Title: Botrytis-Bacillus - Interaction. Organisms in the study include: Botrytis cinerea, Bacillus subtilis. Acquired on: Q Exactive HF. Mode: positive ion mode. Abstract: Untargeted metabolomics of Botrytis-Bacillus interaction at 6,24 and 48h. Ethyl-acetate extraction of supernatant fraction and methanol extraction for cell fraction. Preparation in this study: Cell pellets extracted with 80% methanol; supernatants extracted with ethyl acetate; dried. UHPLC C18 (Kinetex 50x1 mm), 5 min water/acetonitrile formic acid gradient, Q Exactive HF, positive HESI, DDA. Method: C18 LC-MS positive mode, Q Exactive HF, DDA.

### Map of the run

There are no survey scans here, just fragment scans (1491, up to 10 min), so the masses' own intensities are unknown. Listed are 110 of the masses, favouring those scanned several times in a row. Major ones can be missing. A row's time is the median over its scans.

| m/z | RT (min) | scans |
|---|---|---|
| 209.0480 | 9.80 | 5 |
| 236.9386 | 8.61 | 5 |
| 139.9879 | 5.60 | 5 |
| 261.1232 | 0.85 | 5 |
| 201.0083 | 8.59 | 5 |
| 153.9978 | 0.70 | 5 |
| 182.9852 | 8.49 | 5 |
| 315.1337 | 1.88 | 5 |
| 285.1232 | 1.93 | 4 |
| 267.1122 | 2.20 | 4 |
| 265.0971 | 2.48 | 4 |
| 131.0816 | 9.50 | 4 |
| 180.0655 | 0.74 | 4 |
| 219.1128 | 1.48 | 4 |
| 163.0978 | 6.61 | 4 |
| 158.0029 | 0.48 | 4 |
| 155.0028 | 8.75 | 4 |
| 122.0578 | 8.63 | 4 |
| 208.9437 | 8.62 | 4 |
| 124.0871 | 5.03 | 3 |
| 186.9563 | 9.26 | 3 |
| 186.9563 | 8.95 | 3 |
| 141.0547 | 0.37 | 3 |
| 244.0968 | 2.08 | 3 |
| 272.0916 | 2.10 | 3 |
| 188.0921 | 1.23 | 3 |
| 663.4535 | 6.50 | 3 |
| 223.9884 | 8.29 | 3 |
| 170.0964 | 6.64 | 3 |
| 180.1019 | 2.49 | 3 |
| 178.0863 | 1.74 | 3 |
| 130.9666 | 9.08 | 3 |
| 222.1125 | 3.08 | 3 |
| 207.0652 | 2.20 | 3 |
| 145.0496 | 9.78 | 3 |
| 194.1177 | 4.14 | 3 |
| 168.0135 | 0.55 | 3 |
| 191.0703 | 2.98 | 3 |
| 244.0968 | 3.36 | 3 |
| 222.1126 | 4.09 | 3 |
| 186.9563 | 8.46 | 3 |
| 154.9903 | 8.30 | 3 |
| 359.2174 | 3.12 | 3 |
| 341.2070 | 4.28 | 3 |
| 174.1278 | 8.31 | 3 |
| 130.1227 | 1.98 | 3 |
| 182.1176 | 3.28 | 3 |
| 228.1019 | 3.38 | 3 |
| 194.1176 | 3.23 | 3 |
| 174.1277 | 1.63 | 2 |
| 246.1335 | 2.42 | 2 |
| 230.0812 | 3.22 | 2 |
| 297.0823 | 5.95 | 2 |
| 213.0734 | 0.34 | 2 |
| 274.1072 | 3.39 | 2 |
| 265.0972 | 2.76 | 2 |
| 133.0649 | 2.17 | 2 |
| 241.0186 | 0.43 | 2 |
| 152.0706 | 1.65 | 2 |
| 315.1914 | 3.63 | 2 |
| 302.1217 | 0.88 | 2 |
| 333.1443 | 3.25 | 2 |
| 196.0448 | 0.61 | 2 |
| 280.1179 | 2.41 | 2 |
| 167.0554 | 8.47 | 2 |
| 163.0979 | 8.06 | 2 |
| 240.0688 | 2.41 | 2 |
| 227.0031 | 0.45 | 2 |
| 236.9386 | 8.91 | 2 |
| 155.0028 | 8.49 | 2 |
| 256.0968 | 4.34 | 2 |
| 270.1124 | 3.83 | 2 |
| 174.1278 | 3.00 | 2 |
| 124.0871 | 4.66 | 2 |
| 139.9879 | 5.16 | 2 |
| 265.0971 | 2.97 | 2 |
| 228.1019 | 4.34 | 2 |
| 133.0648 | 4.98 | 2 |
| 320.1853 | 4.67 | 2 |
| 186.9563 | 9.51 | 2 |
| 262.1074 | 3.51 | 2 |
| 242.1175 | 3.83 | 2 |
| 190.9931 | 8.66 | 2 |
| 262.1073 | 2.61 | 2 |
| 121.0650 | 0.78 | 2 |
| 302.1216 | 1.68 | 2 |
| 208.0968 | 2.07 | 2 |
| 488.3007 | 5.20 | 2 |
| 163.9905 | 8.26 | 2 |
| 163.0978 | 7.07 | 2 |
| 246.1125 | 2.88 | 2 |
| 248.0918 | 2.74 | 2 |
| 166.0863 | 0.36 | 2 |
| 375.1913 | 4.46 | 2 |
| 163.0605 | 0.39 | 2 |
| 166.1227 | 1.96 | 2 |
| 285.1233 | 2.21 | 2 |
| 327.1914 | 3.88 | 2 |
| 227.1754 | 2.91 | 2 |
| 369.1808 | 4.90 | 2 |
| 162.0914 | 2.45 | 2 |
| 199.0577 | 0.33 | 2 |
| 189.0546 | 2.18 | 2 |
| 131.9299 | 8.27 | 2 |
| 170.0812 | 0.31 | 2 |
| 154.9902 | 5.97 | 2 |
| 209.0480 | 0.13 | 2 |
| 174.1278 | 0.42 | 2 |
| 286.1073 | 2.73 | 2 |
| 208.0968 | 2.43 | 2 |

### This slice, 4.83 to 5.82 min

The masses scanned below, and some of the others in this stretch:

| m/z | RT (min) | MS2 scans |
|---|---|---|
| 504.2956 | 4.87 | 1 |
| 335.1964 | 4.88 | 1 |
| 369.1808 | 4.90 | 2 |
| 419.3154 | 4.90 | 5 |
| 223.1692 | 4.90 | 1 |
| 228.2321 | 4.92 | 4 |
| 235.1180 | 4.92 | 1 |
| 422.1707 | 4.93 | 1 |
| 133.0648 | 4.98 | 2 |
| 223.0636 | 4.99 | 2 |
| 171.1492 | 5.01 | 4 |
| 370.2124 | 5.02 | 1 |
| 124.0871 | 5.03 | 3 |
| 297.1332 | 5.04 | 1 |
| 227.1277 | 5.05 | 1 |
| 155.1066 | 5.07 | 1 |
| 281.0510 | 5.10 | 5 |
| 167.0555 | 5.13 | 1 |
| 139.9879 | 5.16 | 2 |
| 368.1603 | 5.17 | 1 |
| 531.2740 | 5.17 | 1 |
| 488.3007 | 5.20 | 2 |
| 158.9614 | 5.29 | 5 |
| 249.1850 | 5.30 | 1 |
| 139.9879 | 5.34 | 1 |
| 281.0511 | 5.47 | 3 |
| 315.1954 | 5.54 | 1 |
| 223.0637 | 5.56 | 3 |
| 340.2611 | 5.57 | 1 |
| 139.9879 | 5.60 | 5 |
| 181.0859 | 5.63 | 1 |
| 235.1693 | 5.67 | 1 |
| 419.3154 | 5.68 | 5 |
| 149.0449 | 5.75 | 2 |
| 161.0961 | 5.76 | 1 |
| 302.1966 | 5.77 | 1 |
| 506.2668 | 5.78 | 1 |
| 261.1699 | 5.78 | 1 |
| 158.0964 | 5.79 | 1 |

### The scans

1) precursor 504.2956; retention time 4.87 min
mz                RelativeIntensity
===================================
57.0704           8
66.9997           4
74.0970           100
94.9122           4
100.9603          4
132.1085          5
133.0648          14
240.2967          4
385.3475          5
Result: Low-mass fragments fit 74.0970 C4H12N+, 57.0704 C4H9+. Ranked ion formulas (unconfirmed): C28H42NO7+, score 0.66. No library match.

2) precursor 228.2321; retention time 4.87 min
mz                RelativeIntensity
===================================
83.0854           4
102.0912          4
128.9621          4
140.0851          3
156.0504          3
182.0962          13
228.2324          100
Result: Best ion formula, uncertain: C14H30NO+.

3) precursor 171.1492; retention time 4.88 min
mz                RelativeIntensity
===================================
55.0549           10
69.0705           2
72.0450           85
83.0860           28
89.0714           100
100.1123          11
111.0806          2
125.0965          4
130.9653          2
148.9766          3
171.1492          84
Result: Ion C9H19N2O+, likely [M+H]+ of C9H18N2O; structure open.
Ranked candidates for C9H18N2O [M+H]+:
  3-Cyclohexyl-1,1-dimethylurea, CN(C)C(=O)NC1CCCCC1: 28%
  other: 72%

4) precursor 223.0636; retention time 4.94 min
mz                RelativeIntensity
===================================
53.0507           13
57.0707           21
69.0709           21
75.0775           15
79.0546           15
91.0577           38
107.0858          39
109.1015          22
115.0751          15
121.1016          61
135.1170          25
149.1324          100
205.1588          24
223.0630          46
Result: Low-mass fragments fit 115.0751 C6H11O2+, 107.0858 C8H11+, 79.0546 C6H7+. No confident formula. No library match.

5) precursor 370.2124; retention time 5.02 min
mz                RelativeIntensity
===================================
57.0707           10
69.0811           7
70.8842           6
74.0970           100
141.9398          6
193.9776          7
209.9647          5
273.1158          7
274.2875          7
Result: Best ion formula, uncertain: C21H28N3O3+.

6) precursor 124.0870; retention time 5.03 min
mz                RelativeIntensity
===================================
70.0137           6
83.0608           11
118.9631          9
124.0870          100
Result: Ion formula C6H10N3+; adduct and structure open.

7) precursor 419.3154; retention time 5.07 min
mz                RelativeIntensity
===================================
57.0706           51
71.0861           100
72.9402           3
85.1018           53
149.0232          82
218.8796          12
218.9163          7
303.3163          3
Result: Ion C26H43O4+, likely [M+H]+ of C26H42O4; structure open.

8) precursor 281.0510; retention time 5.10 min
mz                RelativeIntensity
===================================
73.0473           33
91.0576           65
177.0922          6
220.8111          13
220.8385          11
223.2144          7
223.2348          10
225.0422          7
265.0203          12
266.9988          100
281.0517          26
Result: Likely siloxane background ion.

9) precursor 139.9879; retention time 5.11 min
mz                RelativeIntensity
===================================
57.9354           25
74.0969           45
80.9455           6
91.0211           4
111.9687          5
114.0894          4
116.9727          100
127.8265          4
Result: Likely inorganic or metal-containing ion.

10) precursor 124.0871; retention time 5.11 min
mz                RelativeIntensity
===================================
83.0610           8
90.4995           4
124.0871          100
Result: Ion formula C6H10N3+; adduct and structure open. A better scan would help confirm this.

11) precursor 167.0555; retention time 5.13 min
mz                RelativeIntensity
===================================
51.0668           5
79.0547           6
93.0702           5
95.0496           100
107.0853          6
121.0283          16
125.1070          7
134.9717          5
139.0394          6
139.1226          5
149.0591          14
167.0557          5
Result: No confident formula. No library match.

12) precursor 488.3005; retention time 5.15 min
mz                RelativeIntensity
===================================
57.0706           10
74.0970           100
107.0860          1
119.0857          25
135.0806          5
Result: Low-mass fragments fit 119.0857 C9H11+, 74.0970 C4H12N+. Ranked ion formulas (unconfirmed): C28H42NO6+, score 0.80. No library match.

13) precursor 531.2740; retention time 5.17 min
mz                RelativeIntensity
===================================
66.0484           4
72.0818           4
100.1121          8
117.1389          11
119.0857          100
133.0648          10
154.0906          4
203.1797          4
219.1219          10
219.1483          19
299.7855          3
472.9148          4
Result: Low-mass fragments fit 119.0857 C9H11+, 117.1389 C6H17N2+, 100.1121 C6H14N+. No confident formula. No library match.

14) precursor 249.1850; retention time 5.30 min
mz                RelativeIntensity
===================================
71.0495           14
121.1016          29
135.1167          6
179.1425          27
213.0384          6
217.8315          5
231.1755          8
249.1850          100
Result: Neutral losses: H2O to 231.1755. Ion C16H25O2+, likely [M+H]+ of C16H24O2; structure open.

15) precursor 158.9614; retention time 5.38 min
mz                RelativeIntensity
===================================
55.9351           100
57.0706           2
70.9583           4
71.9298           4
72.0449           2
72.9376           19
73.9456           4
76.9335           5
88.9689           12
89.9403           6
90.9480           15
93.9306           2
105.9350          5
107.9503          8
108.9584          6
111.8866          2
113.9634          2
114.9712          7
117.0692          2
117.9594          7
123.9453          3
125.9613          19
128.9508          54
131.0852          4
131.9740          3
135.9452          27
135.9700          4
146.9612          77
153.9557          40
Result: Likely salt cluster ion.

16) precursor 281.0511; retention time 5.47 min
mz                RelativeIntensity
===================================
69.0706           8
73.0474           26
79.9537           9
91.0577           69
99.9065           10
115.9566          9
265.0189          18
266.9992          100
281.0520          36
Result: Likely siloxane background ion.

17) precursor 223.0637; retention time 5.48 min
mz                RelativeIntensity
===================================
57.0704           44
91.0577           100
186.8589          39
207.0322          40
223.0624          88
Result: Likely metal adduct ion. A better scan would help confirm this.

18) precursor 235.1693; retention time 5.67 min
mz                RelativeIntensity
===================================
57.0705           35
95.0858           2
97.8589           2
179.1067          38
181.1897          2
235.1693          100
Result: Neutral losses: C4H8 to 179.1067. [M+H]+ of C15H22O2, probably 3,5-Ditert-butyl-4-hydroxybenzaldehyde, CC(C)(C)c1cc(C=O)cc(C(C)(C)C)c1O.
Ranked candidates for C15H22O2 [M+H]+:
  3,5-Ditert-butyl-4-hydroxybenzaldehyde, CC(C)(C)c1cc(C=O)cc(C(C)(C)C)c1O: 88%
  3,5-Di-tert-butylsalicylaldehyde, CC(C)(C)c1cc(C=O)c(O)c(C(C)(C)C)c1: 6%
  other: 6%

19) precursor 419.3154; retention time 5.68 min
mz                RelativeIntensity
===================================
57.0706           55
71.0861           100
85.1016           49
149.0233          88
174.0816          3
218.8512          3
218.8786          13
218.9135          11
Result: Ion C26H43O4+, likely [M+H]+ of C26H42O4; structure open. Likely class: Benzene and substituted derivatives.

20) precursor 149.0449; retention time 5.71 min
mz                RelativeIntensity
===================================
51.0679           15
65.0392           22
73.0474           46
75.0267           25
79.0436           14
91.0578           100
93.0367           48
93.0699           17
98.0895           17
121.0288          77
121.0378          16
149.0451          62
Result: Neutral losses: H3PO4 to 51.0679. No confident formula. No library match.

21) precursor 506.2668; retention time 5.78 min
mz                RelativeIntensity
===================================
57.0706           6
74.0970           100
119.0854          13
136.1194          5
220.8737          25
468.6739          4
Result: Low-mass fragments fit 119.0854 C9H11+, 74.0970 C4H12N+. Ranked ion formulas (unconfirmed): C27H41NO6P+, score 0.36. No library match.

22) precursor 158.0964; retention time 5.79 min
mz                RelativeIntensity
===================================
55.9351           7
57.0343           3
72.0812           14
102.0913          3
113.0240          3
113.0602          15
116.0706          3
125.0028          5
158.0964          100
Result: Best ion formula, uncertain: C11H12N+. Possibly formed in the source.

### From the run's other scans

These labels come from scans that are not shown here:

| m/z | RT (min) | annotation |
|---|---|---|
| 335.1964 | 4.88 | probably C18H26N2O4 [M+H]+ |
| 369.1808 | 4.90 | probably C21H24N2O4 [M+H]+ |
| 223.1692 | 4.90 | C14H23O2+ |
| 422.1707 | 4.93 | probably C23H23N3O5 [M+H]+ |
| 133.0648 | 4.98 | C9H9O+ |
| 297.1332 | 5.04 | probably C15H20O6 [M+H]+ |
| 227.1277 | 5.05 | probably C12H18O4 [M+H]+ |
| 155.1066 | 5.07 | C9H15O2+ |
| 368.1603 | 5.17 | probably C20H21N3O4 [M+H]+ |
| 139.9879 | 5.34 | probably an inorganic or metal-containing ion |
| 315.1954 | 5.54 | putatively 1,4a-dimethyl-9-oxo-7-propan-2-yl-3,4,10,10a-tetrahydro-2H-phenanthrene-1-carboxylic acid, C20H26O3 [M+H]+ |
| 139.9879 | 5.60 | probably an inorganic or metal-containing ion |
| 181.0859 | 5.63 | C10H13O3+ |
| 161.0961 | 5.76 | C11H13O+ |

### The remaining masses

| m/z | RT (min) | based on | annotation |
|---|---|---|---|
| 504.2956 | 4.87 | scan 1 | unlabelled |
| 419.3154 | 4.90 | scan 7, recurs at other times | probably C26H42O4 [M+H]+ (perhaps background, or a peak's tail) |
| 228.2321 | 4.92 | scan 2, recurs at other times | tentatively C14H30NO+ (perhaps background, or a peak's tail) |
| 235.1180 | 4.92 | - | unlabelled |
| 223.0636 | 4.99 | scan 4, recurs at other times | unlabelled (perhaps background, or a peak's tail) |
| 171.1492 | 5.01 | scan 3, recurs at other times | probably C9H18N2O [M+H]+ (perhaps background, or a peak's tail) |
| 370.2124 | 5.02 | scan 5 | tentatively C21H28N3O3+ |
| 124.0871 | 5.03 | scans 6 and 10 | probably C6H10N3+ |
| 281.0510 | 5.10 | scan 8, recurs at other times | probably a siloxane background ion (perhaps background, or a peak's tail) |
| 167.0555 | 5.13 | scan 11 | unlabelled |
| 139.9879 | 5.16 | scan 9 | probably an inorganic or metal-containing ion |
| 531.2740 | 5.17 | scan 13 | unlabelled |
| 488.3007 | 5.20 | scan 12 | unlabelled |
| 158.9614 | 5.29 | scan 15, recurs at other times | probably a salt cluster ion (perhaps background, or a peak's tail) |
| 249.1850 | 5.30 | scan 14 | probably C16H24O2 [M+H]+ |
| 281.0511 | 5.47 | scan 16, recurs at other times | probably a siloxane background ion (perhaps background, or a peak's tail) |
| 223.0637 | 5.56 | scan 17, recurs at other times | probably a metal adduct ion (perhaps background, or a peak's tail) |
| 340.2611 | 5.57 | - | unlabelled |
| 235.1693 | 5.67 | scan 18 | likely 3,5-Ditert-butyl-4-hydroxybenzaldehyde, C15H22O2 [M+H]+, usually a lab contaminant |
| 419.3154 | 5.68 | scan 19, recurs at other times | probably C26H42O4 [M+H]+ (perhaps background, or a peak's tail) |
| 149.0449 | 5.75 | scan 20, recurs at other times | unlabelled (perhaps background, or a peak's tail) |
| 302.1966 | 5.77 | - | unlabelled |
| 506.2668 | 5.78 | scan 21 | unlabelled |
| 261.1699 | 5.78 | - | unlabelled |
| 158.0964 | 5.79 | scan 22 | tentatively C11H12N+ |